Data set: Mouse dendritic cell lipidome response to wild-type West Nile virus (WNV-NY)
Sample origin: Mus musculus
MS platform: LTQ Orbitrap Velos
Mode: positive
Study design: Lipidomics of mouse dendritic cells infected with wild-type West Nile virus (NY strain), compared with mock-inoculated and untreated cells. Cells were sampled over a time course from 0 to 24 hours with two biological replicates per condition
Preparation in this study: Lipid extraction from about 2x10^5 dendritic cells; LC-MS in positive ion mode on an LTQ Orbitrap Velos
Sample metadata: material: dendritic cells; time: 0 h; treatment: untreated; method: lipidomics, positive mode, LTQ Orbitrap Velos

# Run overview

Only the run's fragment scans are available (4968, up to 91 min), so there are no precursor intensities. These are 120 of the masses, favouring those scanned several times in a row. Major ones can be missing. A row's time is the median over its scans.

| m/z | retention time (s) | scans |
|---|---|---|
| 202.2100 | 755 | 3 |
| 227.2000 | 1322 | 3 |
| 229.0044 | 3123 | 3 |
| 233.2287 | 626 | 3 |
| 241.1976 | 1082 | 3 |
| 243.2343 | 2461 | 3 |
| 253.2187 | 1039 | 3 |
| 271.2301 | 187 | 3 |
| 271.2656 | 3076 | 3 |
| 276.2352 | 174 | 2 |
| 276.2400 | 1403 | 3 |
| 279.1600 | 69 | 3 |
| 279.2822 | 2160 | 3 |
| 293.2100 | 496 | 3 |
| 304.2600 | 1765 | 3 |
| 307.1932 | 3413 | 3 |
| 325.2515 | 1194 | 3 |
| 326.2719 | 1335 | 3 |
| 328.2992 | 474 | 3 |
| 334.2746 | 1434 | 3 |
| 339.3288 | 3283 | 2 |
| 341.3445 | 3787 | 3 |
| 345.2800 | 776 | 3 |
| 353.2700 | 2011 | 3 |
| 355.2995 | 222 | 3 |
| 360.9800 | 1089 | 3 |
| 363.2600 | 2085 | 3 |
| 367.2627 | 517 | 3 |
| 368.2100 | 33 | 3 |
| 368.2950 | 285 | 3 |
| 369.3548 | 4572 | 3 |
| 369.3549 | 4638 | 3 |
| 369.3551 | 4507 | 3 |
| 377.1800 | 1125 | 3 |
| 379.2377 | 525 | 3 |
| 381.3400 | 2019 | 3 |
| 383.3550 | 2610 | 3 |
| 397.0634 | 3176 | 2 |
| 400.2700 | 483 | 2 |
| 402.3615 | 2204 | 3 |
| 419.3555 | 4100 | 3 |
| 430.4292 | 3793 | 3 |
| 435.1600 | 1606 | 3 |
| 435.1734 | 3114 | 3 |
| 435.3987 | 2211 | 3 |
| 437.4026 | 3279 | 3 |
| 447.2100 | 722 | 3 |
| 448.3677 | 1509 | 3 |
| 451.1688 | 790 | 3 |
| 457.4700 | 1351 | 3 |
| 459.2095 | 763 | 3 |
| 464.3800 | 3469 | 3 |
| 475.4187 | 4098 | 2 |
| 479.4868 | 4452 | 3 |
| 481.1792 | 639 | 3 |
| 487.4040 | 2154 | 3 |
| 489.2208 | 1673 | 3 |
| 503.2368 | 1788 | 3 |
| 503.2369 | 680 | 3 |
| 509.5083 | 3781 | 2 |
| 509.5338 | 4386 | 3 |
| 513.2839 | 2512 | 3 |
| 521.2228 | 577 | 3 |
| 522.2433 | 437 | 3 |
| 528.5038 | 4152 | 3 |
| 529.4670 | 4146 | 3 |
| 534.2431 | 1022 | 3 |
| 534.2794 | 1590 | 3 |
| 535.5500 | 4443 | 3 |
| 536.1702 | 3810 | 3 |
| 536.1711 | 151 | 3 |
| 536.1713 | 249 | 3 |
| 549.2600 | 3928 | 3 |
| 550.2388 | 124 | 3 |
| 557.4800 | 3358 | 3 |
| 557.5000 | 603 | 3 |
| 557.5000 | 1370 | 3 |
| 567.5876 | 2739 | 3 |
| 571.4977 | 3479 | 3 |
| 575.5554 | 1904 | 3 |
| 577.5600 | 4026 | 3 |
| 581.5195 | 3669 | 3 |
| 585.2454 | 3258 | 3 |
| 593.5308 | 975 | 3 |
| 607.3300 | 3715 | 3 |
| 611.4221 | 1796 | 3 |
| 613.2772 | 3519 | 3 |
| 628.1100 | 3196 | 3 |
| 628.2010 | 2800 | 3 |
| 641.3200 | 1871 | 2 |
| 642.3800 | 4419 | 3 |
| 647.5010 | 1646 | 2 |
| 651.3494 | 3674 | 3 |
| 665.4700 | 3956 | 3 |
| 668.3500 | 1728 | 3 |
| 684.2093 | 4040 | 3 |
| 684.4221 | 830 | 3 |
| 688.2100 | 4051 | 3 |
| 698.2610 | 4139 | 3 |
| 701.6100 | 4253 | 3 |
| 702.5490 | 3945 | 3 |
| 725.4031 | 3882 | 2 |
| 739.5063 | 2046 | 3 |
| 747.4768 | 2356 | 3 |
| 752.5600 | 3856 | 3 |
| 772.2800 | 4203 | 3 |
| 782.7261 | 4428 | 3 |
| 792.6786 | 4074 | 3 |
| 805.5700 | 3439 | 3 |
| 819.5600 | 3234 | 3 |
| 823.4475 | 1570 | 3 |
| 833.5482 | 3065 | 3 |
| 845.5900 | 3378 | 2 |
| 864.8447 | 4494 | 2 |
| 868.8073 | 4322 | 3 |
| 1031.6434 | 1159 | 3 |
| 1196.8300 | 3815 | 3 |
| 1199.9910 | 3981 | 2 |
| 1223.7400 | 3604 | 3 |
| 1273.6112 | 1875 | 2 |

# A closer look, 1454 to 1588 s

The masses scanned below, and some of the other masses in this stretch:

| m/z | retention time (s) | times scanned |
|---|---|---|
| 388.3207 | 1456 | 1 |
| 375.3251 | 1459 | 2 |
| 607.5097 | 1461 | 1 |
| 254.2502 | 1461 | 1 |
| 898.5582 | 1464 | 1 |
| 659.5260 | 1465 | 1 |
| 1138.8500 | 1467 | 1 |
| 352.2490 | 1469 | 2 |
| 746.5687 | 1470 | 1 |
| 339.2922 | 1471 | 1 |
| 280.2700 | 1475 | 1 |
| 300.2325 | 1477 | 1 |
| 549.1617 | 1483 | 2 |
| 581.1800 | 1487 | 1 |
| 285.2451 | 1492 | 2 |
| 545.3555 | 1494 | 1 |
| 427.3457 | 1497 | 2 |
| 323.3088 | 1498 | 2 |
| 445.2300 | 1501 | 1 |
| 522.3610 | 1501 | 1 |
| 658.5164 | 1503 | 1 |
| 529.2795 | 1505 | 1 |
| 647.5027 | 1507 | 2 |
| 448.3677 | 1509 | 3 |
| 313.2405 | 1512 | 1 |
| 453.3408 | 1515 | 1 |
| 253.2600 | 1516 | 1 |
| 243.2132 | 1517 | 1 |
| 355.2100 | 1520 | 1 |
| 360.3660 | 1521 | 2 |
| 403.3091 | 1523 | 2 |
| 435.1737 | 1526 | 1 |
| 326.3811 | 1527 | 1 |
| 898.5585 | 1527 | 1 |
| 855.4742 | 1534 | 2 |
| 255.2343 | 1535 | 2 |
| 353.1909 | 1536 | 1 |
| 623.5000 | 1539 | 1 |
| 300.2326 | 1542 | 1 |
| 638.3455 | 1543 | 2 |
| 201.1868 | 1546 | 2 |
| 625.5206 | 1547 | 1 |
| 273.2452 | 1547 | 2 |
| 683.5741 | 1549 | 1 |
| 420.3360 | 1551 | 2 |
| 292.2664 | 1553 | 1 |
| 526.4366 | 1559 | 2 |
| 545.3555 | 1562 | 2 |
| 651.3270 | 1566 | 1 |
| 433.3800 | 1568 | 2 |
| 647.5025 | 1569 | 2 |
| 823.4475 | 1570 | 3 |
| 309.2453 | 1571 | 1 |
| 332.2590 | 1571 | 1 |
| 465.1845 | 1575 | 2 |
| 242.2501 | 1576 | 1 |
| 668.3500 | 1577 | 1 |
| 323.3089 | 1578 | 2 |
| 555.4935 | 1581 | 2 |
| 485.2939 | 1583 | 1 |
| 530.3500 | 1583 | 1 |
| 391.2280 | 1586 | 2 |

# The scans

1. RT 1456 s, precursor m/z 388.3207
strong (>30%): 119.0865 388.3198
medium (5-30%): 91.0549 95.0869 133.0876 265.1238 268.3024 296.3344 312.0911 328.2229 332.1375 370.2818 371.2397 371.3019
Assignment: Low-mass fragments fit 133.0876 C6H13O3+, 119.0865 C9H11+, 95.0869 C7H11+, 91.0549 C7H7+.

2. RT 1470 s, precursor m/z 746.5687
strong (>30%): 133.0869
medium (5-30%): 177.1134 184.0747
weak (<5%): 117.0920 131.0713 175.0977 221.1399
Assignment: Tentatively CCCCCCCCCCCCCOCCOCCOCCOCCOCCOCCOCCOCCOCCOCCOCCOCCO or a related isomer (C37H76O13, [M+NH4]+). Confidence 0.51. Likely class: Organooxygen compounds.
Annotated peaks: 131.0713 = C6H11O3+; 133.0869 = C6H13O3+; 177.1134 = C8H17O4+
Structure candidates for C37H76O13 [M+NH4]+, most likely first: CCCCCCCCCCCCCOCCOCCOCCOCCOCCOCCOCCOCCOCCOCCOCCOCCO 0.18; CC(C)CCCCCCCCCCOCCOCCOCCOCCOCCOCCOCCOCCOCCOCCOCCOCCO 0.06; other 0.76

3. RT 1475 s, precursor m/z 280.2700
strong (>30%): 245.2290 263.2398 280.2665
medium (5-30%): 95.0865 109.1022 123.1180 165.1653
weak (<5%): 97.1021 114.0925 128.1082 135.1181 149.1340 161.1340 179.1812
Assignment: Unknown.

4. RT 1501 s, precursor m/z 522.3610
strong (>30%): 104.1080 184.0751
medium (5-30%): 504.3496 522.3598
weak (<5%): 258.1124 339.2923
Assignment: [M+H]+ of LPC 18:1, C26H52NO7P (rule-based lipid annotation).
Annotated peaks: 104.1080 = C5H14NO+; 184.0751 = C5H15NO4P+; 504.3496 = C26H51NO6P+ loss of H2O; 522.3598 = precursor

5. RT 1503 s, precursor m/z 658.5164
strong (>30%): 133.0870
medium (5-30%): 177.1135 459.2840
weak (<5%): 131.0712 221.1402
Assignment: Likely formula C33H68O11 ([M+NH4]+, ion C33H72NO11+). Confidence 0.95. Likely class: Organooxygen compounds.
Annotated peaks: 133.0870 = C6H13O3+; 177.1135 = C8H17O4+; 221.1402 = C10H21O5+; 459.2840 = C20H43O11+
Structure candidates for C33H68O11 [M+NH4]+, most likely first: CC(C)CCCCCCCCCCOCCOCCOCCOCCOCCOCCOCCOCCOCCOCCO 0.24; C13-Alcohol-10-ethoxylate, CCCCCCCCCCCCCOCCOCCOCCOCCOCCOCCOCCOCCOCCOCCO 0.20; other 0.56

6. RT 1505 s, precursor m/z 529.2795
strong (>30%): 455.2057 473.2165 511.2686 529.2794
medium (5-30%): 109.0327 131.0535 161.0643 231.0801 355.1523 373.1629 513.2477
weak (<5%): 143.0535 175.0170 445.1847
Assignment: Neutral losses: H2O to 511.2686, C4H8 to 473.2165. Candidate ion formulas, none certain: C27H46O6PS+, score 0.19.

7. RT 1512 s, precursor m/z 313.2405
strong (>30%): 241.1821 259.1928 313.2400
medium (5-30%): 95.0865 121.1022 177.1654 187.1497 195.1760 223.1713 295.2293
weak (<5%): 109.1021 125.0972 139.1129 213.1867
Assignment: Best ion formula, uncertain: C18H33O4+. Confidence 0.67.
Annotated peaks: 95.0865 = C7H11+; 121.1022 = C9H13+; 125.0972 = C8H13O+; 139.1129 = C9H15O+; 177.1654 = C13H21+; 195.1760 = C13H23O+; 213.1867 = C13H25O2+; 223.1713 = C14H23O2+ loss of C4H10O2; 241.1821 = C14H25O3+ loss of C4H8O; 259.1928 = C14H27O4+ loss of C4H6; 295.2293 = C18H31O3+ loss of H2O; 313.2400 = precursor
Structure candidates for C18H32O4 [M+H]+, most likely first: 1,6-dioxacycloicosane-7,20-dione, O=C1CCCCCCCCCCCCC(=O)OCCCCO1 0.22; other 0.78

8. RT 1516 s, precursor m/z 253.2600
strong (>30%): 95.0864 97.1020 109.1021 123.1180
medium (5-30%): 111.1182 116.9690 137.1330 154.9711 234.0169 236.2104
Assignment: No annotation.

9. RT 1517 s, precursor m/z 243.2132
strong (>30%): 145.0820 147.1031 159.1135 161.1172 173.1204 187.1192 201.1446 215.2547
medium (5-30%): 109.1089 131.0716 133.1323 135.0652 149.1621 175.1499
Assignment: Neutral losses: C5H8 to 175.1499.

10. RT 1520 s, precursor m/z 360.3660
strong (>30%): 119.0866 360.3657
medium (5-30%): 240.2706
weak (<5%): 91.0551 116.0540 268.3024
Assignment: Ion formula C25H46N+; adduct and structure open. Confidence 1.00. Likely class: Benzene and substituted derivatives.
Annotated peaks: 119.0866 = C9H11+; 240.2706 = C16H34N+; 360.3657 = precursor

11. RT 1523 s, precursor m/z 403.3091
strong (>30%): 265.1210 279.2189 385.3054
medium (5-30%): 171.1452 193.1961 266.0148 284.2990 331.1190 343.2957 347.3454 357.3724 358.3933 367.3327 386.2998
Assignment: Best ion formula, uncertain: C22H43O6+. Much of the strong signal is not assigned to this ion.

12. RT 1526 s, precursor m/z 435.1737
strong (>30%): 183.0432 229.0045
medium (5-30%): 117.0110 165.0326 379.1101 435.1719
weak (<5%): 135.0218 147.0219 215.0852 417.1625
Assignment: Likely formula C19H32O7P2 ([M+H]+, ion C19H33O7P2+). Confidence 0.94. Likely class: Benzene and substituted derivatives.
Annotated peaks: 147.0219 = C5H8O3P+; 165.0326 = C5H10O4P+; 229.0045 = C5H11O6P2+; 379.1101 = C15H25O7P2+ loss of C4H8; 435.1719 = precursor
Structure candidates for C19H32O7P2 [M+H]+, most likely first: CC(C)(C)c1ccc(OP2OCC(CO)(COP(O)O)CO2)c(C(C)(C)C)c1 (in silico) 0.20; other 0.80

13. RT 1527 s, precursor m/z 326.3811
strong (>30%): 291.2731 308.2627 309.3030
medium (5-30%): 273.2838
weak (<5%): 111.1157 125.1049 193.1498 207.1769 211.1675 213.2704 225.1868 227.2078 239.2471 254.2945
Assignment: Best ion formula, uncertain: C22H48N+.

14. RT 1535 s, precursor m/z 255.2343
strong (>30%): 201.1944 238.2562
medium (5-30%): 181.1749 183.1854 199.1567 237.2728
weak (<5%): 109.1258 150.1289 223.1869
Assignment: Ion formula C16H31O2+; adduct and structure open. A better scan would help confirm this. Much of the strong signal is not assigned to this ion.

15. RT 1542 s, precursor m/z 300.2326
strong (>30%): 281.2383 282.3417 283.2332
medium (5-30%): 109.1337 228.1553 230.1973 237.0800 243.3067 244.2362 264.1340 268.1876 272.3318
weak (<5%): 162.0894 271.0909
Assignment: Best ion formula, uncertain: C18H31NNaO+. Another ion of the same compound would help confirm this.

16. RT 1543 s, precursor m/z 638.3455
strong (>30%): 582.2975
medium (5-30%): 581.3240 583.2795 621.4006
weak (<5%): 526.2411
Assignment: Candidate ion formulas, none certain: C29H52NO14+, score 0.13.

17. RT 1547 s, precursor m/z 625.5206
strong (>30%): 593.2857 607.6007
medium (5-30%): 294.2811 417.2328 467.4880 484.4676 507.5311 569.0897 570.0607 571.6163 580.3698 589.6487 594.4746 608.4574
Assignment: Best ion formula, uncertain: C36H69N2O6+. Another ion of the same compound would help confirm this. Much of the strong signal is not assigned to this ion.

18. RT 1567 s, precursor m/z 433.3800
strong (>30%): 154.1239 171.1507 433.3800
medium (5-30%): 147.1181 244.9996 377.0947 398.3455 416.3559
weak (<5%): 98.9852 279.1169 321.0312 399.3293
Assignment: Low-mass fragments fit 171.1507 C9H19N2O+, 154.1239 C9H16NO+, 147.1181 C11H15+. Candidate ion formulas, none certain: C25H50N2NaO2+, score 0.12.

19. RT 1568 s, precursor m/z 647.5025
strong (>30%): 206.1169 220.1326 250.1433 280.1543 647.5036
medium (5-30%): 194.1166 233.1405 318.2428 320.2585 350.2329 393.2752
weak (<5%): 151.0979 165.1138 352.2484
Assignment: Likely formula C36H68N2O6 ([M+Na]+, ion C36H68N2NaO6+). Confidence 0.76.
Annotated peaks: 151.0979 = C6H15O4+; 194.1166 = C9H17NNaO2+; 206.1169 = C10H17NNaO2+; 220.1326 = C11H19NNaO2+; 233.1405 = C11H21O5+; 250.1433 = C12H21NNaO3+; 280.1543 = C13H23NNaO4+; 318.2428 = C18H33NNaO2+; 320.2585 = C18H35NNaO2+; 350.2329 = C18H33NNaO4+; 393.2752 = C20H38N2NaO4+; 647.5036 = precursor

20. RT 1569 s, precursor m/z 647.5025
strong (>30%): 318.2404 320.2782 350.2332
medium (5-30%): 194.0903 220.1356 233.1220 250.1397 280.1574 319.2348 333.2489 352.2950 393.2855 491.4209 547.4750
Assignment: Likely formula C36H68N2O6 ([M+Na]+, ion C36H68N2NaO6+). A better scan would help confirm this. Confidence 0.71.
Annotated peaks: 220.1356 = C13H18NO2+; 233.1220 = C17H15N+•; 280.1574 = C15H22NO4+; 350.2332 = C18H33NNaO4+; 491.4209 = C28H56N2NaO3+

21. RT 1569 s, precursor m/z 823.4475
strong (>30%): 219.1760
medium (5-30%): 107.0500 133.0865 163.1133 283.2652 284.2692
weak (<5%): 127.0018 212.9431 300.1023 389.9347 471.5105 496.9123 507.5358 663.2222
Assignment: Low-mass fragments fit 163.1133 C11H15O+, 107.0500 C7H7O+.

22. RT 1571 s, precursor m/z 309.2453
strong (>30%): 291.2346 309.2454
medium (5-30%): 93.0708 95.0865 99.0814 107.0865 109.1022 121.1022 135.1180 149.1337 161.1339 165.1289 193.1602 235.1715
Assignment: Level 3: related to FA 18:2;O, with +C (+12.0000 Da). Formula C19H32O3, [M+H]+. Treat the relationship as a lead only.
Annotated peaks: 93.0708 = C7H9+; 95.0865 = C7H11+; 99.0814 = C6H11O+; 107.0865 = C8H11+; 109.1022 = C8H13+; 121.1022 = C9H13+; 135.1180 = C10H15+; 149.1337 = C11H17+; 161.1339 = C12H17+; 165.1289 = C11H17O+; 193.1602 = C13H21O+; 235.1715 = C15H23O2+ loss of C4H10O; 291.2346 = C19H31O2+ loss of H2O; 309.2454 = precursor

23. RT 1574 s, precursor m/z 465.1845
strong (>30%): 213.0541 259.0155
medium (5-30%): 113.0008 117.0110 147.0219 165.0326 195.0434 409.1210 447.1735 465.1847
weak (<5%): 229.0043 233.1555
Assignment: Candidate ion formulas, none certain: C20H35O8P2+, score 0.71. Top candidate: [M+H]+ of C20H34O8P2. If C20H35O8P2+: fragment formulas: 447.1735 C20H33O7P2+, 409.1210 C16H27O8P2+, 259.0155 C6H13O7P2+, 195.0434 C6H12O5P+, 165.0326 C5H10O4P+, 147.0219 C5H8O3P+, 113.0008 CH6O4P+.

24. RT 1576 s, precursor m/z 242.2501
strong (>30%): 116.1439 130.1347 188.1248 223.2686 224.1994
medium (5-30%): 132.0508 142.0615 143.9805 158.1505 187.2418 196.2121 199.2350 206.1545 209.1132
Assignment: Best ion formula, uncertain: C15H32NO+.

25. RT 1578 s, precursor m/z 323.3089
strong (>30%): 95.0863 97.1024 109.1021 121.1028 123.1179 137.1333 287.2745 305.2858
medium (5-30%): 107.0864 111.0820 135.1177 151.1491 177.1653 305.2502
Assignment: Best ion formula, uncertain: C20H39N2O+. Confidence 0.60.
Annotated peaks: 95.0863 = C7H11+; 97.1024 = C7H13+; 107.0864 = C8H11+; 109.1021 = C8H13+; 111.0820 = C7H11O+; 121.1028 = C9H13+; 123.1179 = C9H15+; 135.1177 = C10H15+; 137.1333 = C10H17+; 151.1491 = C11H19+; 177.1653 = C13H21+

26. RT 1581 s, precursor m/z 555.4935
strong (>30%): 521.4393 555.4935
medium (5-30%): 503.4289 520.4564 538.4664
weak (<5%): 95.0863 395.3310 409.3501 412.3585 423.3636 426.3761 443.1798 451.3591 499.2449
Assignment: Best ion formula, uncertain: C36H63N2O2+. Another ion of the same compound would help confirm this.

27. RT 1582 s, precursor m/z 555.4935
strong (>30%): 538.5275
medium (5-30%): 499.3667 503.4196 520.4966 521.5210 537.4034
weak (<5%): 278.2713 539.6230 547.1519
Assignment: Best ion formula, uncertain: C36H63N2O2+. Another ion of the same compound would help confirm this. Much of the strong signal is not assigned to this ion.

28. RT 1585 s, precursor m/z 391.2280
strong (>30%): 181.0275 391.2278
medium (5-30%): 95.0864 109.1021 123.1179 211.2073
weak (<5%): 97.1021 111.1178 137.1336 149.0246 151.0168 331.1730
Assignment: Candidate ion formulas, none certain: C19H36O6P+, score 0.65; C24H32NaO3+, score 0.15. Top candidate: [M+H]+ of C19H35O6P. If C19H36O6P+: fragment formulas: 211.2073 C14H27O+, 181.0275 C5H10O5P+, 123.1179 C9H15+, 111.1178 C8H15+, 109.1021 C8H13+, 95.0864 C7H11+.

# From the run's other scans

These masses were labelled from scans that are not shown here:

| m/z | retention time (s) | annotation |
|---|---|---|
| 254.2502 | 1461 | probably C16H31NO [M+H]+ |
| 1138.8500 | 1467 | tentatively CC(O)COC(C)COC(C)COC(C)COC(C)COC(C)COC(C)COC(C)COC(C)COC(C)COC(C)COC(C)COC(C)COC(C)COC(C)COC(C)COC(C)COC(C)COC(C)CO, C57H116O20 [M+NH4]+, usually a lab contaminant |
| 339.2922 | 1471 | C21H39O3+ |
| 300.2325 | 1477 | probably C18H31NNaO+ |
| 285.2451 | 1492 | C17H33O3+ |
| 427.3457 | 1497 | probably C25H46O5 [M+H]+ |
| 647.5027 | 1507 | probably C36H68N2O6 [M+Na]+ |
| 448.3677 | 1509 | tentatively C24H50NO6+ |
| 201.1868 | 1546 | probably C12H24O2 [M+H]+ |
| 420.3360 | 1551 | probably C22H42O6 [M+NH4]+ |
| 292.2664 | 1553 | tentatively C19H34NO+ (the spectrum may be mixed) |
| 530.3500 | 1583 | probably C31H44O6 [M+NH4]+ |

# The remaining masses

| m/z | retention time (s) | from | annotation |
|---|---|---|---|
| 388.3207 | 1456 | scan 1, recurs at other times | unknown (perhaps background, or a peak's tail) |
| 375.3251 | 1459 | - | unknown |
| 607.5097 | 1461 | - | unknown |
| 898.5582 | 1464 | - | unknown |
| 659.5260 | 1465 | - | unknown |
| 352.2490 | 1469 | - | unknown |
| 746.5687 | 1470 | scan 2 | tentatively CCCCCCCCCCCCCOCCOCCOCCOCCOCCOCCOCCOCCOCCOCCOCCOCCO or an isomer, C37H76O13 [M+NH4]+, usually a lab contaminant |
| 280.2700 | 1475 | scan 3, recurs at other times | unknown (perhaps background, or a peak's tail) |
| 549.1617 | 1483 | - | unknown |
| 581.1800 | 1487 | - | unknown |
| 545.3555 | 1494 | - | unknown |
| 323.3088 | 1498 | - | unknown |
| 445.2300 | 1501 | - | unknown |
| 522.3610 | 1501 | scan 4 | LPC 18:1, C26H52NO7P [M+H]+ |
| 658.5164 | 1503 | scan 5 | probably C33H68O11 [M+NH4]+ |
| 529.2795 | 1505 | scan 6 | unknown |
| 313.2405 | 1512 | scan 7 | tentatively C18H33O4+ |
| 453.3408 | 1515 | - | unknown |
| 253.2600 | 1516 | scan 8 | unknown |
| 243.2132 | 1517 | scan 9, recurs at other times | unknown (perhaps background, or a peak's tail) |
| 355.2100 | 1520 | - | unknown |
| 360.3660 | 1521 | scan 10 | C25H46N+ |
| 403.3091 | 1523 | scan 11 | tentatively C22H43O6+ (the spectrum may be mixed) |
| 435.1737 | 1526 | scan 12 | probably C19H32O7P2 [M+H]+ |
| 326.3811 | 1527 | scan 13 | tentatively C22H48N+ |
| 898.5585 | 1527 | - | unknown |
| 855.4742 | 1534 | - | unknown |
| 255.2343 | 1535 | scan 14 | probably C16H31O2+ (the spectrum may be mixed) |
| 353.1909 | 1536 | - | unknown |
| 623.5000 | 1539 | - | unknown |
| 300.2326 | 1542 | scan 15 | tentatively C18H31NNaO+ |
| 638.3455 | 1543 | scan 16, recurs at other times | unknown (perhaps background, or a peak's tail) |
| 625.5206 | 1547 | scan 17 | tentatively C36H69N2O6+ (the spectrum may be mixed) |
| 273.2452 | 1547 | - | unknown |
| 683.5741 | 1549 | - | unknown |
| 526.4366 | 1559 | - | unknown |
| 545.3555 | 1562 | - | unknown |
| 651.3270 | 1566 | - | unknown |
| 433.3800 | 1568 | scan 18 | unknown |
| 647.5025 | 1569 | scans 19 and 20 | probably C36H68N2O6 [M+Na]+ |
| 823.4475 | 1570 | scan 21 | unknown |
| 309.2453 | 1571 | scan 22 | probably C19H32O3 [M+H]+ |
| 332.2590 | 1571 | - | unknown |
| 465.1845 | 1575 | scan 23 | unknown |
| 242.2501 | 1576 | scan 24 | tentatively C15H32NO+ |
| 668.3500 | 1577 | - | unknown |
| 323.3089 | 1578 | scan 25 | tentatively C20H39N2O+ |
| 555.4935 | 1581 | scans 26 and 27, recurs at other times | tentatively C36H63N2O2+ (perhaps background, or a peak's tail) |
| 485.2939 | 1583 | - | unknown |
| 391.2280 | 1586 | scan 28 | unknown |